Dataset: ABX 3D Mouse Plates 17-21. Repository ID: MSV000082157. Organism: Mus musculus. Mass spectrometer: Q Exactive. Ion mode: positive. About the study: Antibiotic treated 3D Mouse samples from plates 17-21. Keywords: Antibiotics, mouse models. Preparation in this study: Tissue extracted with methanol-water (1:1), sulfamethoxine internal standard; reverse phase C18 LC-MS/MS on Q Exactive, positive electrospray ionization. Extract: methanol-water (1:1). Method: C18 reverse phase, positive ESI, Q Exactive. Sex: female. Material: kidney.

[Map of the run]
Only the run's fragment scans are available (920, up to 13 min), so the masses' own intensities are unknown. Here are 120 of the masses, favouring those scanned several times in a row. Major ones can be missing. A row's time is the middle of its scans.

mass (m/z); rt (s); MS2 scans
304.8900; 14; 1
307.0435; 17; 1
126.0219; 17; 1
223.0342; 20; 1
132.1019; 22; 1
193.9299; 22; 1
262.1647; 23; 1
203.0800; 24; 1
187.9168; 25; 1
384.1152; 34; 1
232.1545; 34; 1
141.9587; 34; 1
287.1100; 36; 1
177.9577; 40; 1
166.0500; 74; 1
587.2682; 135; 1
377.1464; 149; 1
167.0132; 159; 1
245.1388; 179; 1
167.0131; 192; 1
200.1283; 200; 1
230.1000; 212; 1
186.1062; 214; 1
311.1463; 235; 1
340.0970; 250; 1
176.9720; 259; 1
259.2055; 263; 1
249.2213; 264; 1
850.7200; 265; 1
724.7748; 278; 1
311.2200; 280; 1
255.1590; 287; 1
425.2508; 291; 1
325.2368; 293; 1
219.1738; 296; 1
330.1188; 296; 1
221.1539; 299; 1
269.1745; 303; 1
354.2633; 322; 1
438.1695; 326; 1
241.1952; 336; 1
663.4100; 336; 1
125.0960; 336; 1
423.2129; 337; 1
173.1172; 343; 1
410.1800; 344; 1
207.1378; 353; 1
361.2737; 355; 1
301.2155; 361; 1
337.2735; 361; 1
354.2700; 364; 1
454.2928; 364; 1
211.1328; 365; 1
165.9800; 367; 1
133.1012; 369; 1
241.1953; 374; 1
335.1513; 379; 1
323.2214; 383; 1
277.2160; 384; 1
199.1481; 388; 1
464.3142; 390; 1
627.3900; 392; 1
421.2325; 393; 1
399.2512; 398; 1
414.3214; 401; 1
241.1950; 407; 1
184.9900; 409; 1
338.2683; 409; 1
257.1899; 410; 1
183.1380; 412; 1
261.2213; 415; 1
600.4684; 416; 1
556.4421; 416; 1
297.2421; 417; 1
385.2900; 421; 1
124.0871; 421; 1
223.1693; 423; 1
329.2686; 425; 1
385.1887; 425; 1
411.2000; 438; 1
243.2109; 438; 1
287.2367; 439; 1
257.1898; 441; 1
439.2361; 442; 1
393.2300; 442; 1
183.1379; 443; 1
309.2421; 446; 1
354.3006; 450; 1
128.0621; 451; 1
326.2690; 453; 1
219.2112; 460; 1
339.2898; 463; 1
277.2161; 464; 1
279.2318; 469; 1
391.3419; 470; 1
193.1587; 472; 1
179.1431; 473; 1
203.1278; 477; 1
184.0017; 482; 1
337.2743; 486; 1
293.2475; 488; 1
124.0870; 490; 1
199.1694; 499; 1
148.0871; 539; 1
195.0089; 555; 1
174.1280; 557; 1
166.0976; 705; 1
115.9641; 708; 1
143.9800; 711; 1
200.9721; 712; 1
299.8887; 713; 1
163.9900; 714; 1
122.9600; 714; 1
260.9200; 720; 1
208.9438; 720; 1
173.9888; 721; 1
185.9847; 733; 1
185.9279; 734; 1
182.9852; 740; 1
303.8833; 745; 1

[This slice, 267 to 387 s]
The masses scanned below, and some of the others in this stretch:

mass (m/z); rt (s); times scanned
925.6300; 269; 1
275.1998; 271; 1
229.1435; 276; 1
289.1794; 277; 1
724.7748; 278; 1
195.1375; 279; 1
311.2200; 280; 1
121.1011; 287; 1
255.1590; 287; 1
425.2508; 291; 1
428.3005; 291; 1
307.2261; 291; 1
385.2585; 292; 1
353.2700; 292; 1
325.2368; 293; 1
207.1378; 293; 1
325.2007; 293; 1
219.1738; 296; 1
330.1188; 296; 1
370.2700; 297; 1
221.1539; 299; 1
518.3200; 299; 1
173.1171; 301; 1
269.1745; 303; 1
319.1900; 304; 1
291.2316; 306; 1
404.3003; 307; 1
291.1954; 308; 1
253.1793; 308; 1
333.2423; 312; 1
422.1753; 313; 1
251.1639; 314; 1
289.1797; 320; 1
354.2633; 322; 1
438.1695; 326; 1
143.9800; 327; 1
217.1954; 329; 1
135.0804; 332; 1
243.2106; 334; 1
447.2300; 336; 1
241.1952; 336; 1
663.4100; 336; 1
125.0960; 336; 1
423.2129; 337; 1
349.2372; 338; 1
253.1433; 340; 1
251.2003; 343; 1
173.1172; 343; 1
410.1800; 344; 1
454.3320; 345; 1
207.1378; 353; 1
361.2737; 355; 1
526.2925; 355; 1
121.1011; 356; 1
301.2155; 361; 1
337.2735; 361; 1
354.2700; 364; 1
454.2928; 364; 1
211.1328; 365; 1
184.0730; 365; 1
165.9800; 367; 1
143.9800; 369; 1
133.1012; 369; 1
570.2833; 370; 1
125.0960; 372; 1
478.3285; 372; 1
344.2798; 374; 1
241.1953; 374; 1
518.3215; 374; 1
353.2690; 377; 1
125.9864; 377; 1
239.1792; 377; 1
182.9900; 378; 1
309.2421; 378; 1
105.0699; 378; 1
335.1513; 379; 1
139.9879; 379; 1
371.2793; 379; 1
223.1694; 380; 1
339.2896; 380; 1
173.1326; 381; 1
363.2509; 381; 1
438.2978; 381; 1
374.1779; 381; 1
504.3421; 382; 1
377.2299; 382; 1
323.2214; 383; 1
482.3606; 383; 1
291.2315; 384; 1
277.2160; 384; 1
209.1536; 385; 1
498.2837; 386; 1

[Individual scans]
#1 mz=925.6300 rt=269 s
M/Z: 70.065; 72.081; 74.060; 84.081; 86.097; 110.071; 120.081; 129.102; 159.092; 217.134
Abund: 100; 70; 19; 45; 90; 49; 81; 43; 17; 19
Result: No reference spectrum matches. No confident formula. Small ions: 159.092 C10H11N2+, 129.102 C6H13N2O+, 120.081 C8H10N+, 110.071 C5H8N3+, 86.097 C5H12N+, 84.081 C5H10N+, 74.060 C3H8NO+, 72.081 C4H10N+, 70.065 C4H8N+.

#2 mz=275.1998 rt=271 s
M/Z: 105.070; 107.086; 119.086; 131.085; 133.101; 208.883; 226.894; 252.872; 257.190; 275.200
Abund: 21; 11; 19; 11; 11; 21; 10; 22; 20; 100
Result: The ion is C18H27O2+. (p = 1.00).
Peaks:
275.200 C18H27O2+ (precursor)
257.190 C18H25O+ (loss of H2O)
133.101 C10H13+
131.085 C10H11+
119.086 C9H11+
107.086 C8H11+
105.070 C8H9+

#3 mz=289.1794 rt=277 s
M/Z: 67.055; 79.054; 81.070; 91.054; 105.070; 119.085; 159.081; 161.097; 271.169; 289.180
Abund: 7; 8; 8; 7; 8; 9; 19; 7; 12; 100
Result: The ion is C18H25O3+. (p = 0.99).
Peaks:
289.180 C18H25O3+ (precursor)
271.169 C18H23O2+ (loss of H2O)
161.097 C11H13O+
159.081 C11H11O+
119.085 C9H11+
105.070 C8H9+
91.054 C7H7+
81.070 C6H9+
79.054 C6H7+
67.055 C5H7+

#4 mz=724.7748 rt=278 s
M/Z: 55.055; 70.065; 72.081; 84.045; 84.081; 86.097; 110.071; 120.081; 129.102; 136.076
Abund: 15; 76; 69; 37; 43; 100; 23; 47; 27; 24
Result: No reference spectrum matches. No confident formula. Small ions: 136.076 C8H10NO+, 129.102 C6H13N2O+, 120.081 C8H10N+, 110.071 C5H8N3+, 86.097 C5H12N+, 84.081 C5H10N+, 84.045 C4H6NO+, 72.081 C4H10N+, 70.065 C4H8N+, 55.055 C4H7+.

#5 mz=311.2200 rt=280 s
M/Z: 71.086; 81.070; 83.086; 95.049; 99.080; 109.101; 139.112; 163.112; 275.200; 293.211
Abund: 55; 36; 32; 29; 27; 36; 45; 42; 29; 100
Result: The ion is C18H31O4+. (p = 1.00).
Peaks:
293.211 C18H29O3+ (loss of H2O)
275.200 C18H27O2+ (loss of 2 H2O)
163.112 C11H15O+
139.112 C9H15O+
109.101 C8H13+
99.080 C6H11O+
95.049 C6H7O+
83.086 C6H11+
81.070 C6H9+
71.086 C5H11+

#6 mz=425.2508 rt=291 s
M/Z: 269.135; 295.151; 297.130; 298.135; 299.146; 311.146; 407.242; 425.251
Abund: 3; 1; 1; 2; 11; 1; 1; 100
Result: C21H38NaO7+; most likely C21H38O7 as [M+Na]+. No structure assigned. (p = 0.82).
Peaks:
425.251 C21H38NaO7+ (precursor)
407.242 C21H36NaO6+ (loss of H2O)
311.146 C14H24NaO6+
299.146 C13H24NaO6+
297.130 C13H22NaO6+
295.151 C14H24NaO5+
269.135 C12H22NaO5+

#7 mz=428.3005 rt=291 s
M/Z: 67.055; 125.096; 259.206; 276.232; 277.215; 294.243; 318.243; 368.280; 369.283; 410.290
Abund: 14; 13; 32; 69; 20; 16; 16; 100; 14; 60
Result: The ion is C23H42NO6+. (p = 0.99).
Peaks:
410.290 C23H40NO5+ (loss of H2O)
368.280 C21H38NO4+ (loss of C2H4O2)
318.243 C20H32NO2+
294.243 C18H32NO2+
276.232 C18H30NO+
125.096 C8H13O+
67.055 C5H7+

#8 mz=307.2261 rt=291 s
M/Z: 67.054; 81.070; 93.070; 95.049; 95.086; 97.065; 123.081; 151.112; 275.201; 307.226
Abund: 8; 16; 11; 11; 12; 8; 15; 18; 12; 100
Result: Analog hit: FA 18:3;O2 | [M+H-H2O]+ | delta +14.0157 | +CH2. (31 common, 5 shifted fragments) Ion formula C19H31O3+. Reads as one more CH2 (methylated form or homolog). The formula is firmer than the structure.
Peaks:
307.226 C19H31O3+ (precursor)
275.201 C18H27O2+ (loss of CH4O)
151.112 C10H15O+
123.081 C8H11O+
97.065 C6H9O+
95.086 C7H11+
95.049 C6H7O+
93.070 C7H9+
81.070 C6H9+
67.054 C5H7+

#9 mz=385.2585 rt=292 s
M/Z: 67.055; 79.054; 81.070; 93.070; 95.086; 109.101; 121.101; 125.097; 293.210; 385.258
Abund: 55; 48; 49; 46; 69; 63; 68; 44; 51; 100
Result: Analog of MG 18:3; mass difference +31.9898, +O2. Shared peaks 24, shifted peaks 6. Ion C21H37O6+, neutral C21H36O6. The scaffold is a hypothesis.
Peaks:
385.258 C21H37O6+ (precursor)
293.210 C18H29O3+ (loss of C3H8O3)
121.101 C9H13+
109.101 C8H13+
95.086 C7H11+
93.070 C7H9+
81.070 C6H9+
79.054 C6H7+
67.055 C5H7+

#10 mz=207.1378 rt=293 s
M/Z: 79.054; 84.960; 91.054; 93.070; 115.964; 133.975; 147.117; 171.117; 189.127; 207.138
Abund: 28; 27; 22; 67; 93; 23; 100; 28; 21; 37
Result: The ion is C13H19O2+. (p = 1.00).
Peaks:
207.138 C13H19O2+ (precursor)
189.127 C13H17O+ (loss of H2O)
171.117 C13H15+ (loss of 2 H2O)
147.117 C11H15+ (loss of C2H4O2)
93.070 C7H9+
91.054 C7H7+
79.054 C6H7+

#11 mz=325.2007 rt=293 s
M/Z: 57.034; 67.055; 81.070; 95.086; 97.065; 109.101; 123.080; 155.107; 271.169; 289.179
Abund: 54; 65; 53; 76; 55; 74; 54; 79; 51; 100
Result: The ion is C18H29O5+. (p = 0.91).
Peaks:
289.179 C18H25O3+ (loss of 2 H2O)
271.169 C18H23O2+ (loss of 3 H2O)
155.107 C9H15O2+
123.080 C8H11O+
109.101 C8H13+
97.065 C6H9O+
95.086 C7H11+
81.070 C6H9+
67.055 C5H7+
57.034 C3H5O+

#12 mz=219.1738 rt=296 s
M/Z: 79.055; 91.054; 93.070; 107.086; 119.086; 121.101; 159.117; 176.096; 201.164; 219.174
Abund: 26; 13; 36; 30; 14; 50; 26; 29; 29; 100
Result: The ion is C15H23O+. (p = 0.99).
Peaks:
219.174 C15H23O+ (precursor)
201.164 C15H21+ (loss of H2O)
159.117 C12H15+ (loss of C3H8O)
121.101 C9H13+ (loss of C6H10O)
119.086 C9H11+
107.086 C8H11+
93.070 C7H9+
91.054 C7H7+
79.055 C6H7+

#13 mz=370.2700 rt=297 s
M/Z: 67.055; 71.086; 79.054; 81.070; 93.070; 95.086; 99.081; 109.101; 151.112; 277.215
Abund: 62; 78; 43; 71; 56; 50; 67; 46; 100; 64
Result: Formula only (level 4): C19H35N3O4, [M+H]+.
Peaks:
277.215 C18H29O2+ (loss of CH7N3O2)
151.112 C10H15O+
109.101 C8H13+
99.081 C6H11O+
95.086 C7H11+
93.070 C7H9+
81.070 C6H9+
79.054 C6H7+
71.086 C5H11+
67.055 C5H7+

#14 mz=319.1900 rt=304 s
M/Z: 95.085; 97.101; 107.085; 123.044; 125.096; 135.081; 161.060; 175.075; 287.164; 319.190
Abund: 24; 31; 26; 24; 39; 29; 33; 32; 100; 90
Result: Tentative composition C19H27O4+. (p = 0.53).
Peaks:
319.190 C19H27O4+ (precursor)
287.164 C18H23O3+ (loss of CH4O)
175.075 C11H11O2+
161.060 C10H9O2+
135.081 C9H11O+
125.096 C8H13O+
123.044 C7H7O2+
107.085 C8H11+
97.101 C7H13+
95.085 C7H11+

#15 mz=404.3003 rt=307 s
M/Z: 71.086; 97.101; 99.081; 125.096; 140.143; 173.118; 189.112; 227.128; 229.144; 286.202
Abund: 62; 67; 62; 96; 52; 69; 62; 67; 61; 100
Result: Tentative composition C21H42NO6+. (p = 0.75).
Peaks:
286.202 C15H28NO4+
229.144 C12H21O4+
189.112 C9H17O4+
173.118 C9H17O3+
140.143 C9H18N+
125.096 C8H13O+
99.081 C6H11O+
97.101 C7H13+
71.086 C5H11+

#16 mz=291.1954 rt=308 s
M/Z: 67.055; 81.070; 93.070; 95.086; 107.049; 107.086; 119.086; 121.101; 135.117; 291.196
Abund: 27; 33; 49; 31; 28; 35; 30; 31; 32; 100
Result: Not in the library, but it fragments like FA 18:4 offset by +13.9793 = +O -H2. 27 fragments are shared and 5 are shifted. Ion C18H27O3+, neutral C18H26O3. The scaffold is a hypothesis.
Peaks:
291.196 C18H27O3+ (precursor)
135.117 C10H15+
121.101 C9H13+
119.086 C9H11+
107.086 C8H11+
107.049 C7H7O+
95.086 C7H11+
93.070 C7H9+
81.070 C6H9+
67.055 C5H7+

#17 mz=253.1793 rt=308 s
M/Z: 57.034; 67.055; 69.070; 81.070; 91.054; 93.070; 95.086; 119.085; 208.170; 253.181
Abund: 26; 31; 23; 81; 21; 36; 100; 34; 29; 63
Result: The ion is C15H25O3+. (p = 1.00).
Peaks:
253.181 C15H25O3+ (precursor)
119.085 C9H11+
95.086 C7H11+
93.070 C7H9+
91.054 C7H7+
81.070 C6H9+
69.070 C5H9+
67.055 C5H7+
57.034 C3H5O+

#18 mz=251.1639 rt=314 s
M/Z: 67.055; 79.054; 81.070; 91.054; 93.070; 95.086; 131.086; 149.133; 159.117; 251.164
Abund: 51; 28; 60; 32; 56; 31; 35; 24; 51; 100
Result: The ion is C15H23O3+. (p = 1.00).
Peaks:
251.164 C15H23O3+ (precursor)
159.117 C12H15+ (loss of C3H8O3)
149.133 C11H17+
131.086 C10H11+
95.086 C7H11+
93.070 C7H9+
91.054 C7H7+
81.070 C6H9+
79.054 C6H7+
67.055 C5H7+

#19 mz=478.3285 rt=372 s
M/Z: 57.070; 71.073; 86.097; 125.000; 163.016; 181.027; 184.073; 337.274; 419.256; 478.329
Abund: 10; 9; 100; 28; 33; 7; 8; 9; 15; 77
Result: A weak lead: LPC 16:0, C24H50NO7P, [M+H-H2O]+. (p = 0.69).
Peaks:
478.329 C24H49NO6P+ (precursor)
419.256 C21H40O6P+ (loss of C3H9N)
337.274 C21H37O3+
184.073 C5H15NO4P+
181.027 C5H10O5P+
163.016 C5H8O4P+
125.000 C2H6O4P+
86.097 C5H12N+
57.070 C4H9+

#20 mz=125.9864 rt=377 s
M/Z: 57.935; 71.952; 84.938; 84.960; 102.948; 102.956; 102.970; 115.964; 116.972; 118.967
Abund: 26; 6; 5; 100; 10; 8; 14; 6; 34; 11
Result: Likely inorganic or metal-containing ion. (p = 0.80)

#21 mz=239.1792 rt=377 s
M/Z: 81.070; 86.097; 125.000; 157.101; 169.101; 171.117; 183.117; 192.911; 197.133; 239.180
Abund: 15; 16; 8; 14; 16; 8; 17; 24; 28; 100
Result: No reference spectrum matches. No confident formula. Neutral losses: C3H6 to 197.133, C4H8 to 183.117, C5H8 to 171.117. Small ions: 171.117 C13H15+, 169.101 C13H13+, 157.101 C12H13+, 81.070 C6H9+.

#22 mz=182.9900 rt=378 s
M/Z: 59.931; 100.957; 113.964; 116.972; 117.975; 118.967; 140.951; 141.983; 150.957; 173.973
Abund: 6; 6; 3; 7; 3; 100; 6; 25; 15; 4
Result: Likely inorganic or metal-containing ion. (p = 0.80)

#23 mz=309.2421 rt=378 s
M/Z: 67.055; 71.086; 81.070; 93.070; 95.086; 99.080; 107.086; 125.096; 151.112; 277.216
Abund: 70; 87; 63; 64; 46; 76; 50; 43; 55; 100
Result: A weak lead: FA 18:3;O methyl ester, C19H32O3, [M+H]+. (p = 0.63).
Peaks:
277.216 C18H29O2+ (loss of CH4O)
151.112 C10H15O+
125.096 C8H13O+
107.086 C8H11+
99.080 C6H11O+
95.086 C7H11+
93.070 C7H9+
81.070 C6H9+
71.086 C5H11+
67.055 C5H7+

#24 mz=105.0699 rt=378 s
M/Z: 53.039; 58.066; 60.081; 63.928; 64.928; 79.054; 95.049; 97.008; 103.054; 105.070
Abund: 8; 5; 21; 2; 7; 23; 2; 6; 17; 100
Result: The ion is C8H9+.

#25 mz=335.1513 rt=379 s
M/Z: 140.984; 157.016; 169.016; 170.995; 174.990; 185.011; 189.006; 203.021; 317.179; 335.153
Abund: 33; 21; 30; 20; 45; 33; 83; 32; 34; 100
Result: Probably not a sample metabolite as such: nickel adduct ion, NiC16H27N3O+. (p = 0.84)

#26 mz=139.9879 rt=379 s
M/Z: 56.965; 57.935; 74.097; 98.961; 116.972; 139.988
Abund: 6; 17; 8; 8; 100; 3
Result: Likely inorganic or metal-containing ion. A better scan would help confirm this. (p = 0.78)

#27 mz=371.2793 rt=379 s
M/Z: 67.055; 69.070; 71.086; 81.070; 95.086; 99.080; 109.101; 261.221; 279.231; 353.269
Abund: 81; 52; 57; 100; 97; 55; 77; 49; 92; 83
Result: C21H39O5+; most likely C21H38O5 as [M+H]+. No structure assigned. (p = 0.71).
Peaks:
353.269 C21H37O4+ (loss of H2O)
279.231 C18H31O2+ (loss of C3H8O3)
261.221 C18H29O+
109.101 C8H13+
99.080 C6H11O+
95.086 C7H11+
81.070 C6H9+
71.086 C5H11+
69.070 C5H9+
67.055 C5H7+

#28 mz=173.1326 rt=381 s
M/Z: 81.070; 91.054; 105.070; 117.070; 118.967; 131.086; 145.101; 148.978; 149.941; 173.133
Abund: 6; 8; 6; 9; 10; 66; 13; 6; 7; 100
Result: The ion is C13H17+. A better scan would help confirm this. (p = 0.91).
Peaks:
173.133 C13H17+ (precursor)
145.101 C11H13+ (loss of C2H4)
131.086 C10H11+ (loss of C3H6)
117.070 C9H9+ (loss of C4H8)
105.070 C8H9+ (loss of C5H8)
91.054 C7H7+ (loss of C6H10)
81.070 C6H9+ (loss of C7H8)

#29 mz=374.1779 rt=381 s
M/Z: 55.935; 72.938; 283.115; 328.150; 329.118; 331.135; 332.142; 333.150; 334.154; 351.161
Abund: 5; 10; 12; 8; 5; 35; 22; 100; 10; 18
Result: Likely metal adduct ion. (p = 0.58)

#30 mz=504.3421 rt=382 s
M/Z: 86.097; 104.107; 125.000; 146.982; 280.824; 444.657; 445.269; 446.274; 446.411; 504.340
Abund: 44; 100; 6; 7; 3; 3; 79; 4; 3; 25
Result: A weak lead: LPC O-16:0, C24H52NO6P, [M+Na]+. (p = 0.64).
Peaks:
504.340 C24H52NNaO6P+ (precursor)
445.269 C21H43NaO6P+ (loss of C3H9N)
146.982 C2H5NaO4P+
104.107 C5H14NO+
86.097 C5H12N+

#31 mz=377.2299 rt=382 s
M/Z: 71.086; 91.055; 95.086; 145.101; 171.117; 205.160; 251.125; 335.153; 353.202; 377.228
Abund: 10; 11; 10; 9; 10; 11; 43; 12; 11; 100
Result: Tentative composition C20H34NaO5+. (p = 0.77).
Peaks:
377.228 C20H34NaO5+ (precursor)
251.125 C12H20NaO4+
205.160 C14H21O+
171.117 C13H15+
145.101 C11H13+
95.086 C7H11+
91.055 C7H7+
71.086 C5H11+

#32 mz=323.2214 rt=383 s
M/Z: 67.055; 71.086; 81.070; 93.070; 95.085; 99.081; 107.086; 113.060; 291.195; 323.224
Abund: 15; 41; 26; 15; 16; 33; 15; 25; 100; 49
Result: A weak lead: FA 18:4;O2 methyl ester, C19H30O4, [M+H]+. (p = 0.54).
Peaks:
323.224 C19H31O4+ (precursor)
291.195 C18H27O3+ (loss of CH4O)
113.060 C6H9O2+
107.086 C8H11+
99.081 C6H11O+
95.085 C7H11+
93.070 C7H9+
81.070 C6H9+
71.086 C5H11+
67.055 C5H7+

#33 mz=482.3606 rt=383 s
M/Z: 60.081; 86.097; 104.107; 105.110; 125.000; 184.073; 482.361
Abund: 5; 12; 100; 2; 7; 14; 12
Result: Elutes with scan 30, and together they fit one molecule, C24H52NO6P, as [M+Na]+ there and [M+H]+ here. LPC O-16:0, C24H52NO6P, [M+H]+ (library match). Class: ether lysophosphatidylcholine.
Peaks:
482.361 C24H53NO6P+ (precursor)
184.073 C5H15NO4P+
125.000 C2H6O4P+
104.107 C5H14NO+
86.097 C5H12N+
60.081 C3H10N+

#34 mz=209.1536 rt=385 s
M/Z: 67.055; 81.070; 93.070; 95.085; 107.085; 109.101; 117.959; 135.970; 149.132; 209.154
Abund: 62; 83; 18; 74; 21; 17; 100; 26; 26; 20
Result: The ion is C13H21O2+. (p = 1.00).
Peaks:
209.154 C13H21O2+ (precursor)
149.132 C11H17+ (loss of C2H4O2)
109.101 C8H13+
107.085 C8H11+
95.085 C7H11+
93.070 C7H9+
81.070 C6H9+
67.055 C5H7+

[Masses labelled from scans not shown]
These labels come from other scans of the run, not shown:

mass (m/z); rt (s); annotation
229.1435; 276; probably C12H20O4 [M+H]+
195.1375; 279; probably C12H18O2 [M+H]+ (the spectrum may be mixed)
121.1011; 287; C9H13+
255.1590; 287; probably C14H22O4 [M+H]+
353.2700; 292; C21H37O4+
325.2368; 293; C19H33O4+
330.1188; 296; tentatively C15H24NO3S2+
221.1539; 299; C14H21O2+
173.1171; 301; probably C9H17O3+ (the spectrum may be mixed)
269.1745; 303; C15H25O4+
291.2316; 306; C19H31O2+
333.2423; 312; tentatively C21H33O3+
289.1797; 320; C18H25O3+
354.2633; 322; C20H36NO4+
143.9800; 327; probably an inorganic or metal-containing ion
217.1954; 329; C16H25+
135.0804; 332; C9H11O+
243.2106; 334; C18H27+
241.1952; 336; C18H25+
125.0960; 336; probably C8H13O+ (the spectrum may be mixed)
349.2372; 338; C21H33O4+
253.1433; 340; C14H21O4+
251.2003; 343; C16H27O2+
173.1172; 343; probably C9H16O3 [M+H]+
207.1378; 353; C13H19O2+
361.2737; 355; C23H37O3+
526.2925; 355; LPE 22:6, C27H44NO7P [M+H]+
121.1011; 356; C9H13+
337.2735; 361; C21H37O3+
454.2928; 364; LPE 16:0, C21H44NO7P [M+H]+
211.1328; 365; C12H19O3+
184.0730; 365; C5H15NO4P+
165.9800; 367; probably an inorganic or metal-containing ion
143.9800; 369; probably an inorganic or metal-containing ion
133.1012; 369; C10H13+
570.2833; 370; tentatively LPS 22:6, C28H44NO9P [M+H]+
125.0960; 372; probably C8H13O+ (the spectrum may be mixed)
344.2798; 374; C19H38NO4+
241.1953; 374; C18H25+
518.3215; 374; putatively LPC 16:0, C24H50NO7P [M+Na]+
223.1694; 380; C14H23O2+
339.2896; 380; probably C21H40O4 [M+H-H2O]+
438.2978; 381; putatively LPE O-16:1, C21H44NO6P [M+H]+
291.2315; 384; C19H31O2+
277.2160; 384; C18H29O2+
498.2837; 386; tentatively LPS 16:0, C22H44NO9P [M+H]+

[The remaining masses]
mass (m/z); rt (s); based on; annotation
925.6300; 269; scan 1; unassigned
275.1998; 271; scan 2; C18H27O2+
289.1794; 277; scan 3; C18H25O3+
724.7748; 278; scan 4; unassigned
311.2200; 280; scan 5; C18H31O4+
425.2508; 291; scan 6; probably C21H38O7 [M+Na]+
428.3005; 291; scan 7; C23H42NO6+
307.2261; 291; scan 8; C19H31O3+
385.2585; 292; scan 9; C21H37O6+
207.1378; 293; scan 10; C13H19O2+
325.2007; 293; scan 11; C18H29O5+
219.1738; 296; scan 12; C15H23O+
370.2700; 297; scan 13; probably C19H35N3O4 [M+H]+
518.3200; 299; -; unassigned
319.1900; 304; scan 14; tentatively C19H27O4+
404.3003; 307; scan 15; tentatively C21H42NO6+
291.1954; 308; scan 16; C18H27O3+
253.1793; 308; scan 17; C15H25O3+
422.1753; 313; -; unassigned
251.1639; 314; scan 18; C15H23O3+
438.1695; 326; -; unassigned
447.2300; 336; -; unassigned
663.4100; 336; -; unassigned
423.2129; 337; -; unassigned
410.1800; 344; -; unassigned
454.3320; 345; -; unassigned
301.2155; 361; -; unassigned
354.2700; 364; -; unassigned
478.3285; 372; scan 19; tentatively LPC 16:0, C24H50NO7P [M+H-H2O]+
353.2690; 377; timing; probably [M+H-H2O]+ of the molecule that gives 371.2793 (C21H38O5)
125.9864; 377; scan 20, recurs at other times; probably an inorganic or metal-containing ion (perhaps background, or a peak's tail)
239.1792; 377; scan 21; unassigned
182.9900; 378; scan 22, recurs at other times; probably an inorganic or metal-containing ion (perhaps background, or a peak's tail)
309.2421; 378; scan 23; tentatively FA 18:3;O methyl ester, C19H32O3 [M+H]+
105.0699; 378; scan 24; probably C8H9+
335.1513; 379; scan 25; probably a nickel adduct ion
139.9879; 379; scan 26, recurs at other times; probably an inorganic or metal-containing ion (perhaps background, or a peak's tail)
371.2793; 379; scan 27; probably C21H38O5 [M+H]+
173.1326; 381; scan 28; probably C13H17+
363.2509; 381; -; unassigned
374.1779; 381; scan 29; probably a metal adduct ion
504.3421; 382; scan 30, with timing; probably [M+Na]+ of the molecule that gives 482.3606 (putatively LPC O-16:0)
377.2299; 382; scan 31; tentatively C20H34NaO5+
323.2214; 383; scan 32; tentatively FA 18:4;O2 methyl ester, C19H30O4 [M+H]+
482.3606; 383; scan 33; putatively LPC O-16:0, C24H52NO6P [M+H]+
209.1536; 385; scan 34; C13H21O2+

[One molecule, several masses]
- At 379 s, 2 masses probably come from one molecule, C21H38O5: 371.2793 [M+H]+ and 353.2690 [M+H-H2O]+.
- At 383 s, 2 masses probably come from one molecule, putatively LPC O-16:0 (C24H52NO6P): 482.3606 [M+H]+ and 504.3421 [M+Na]+.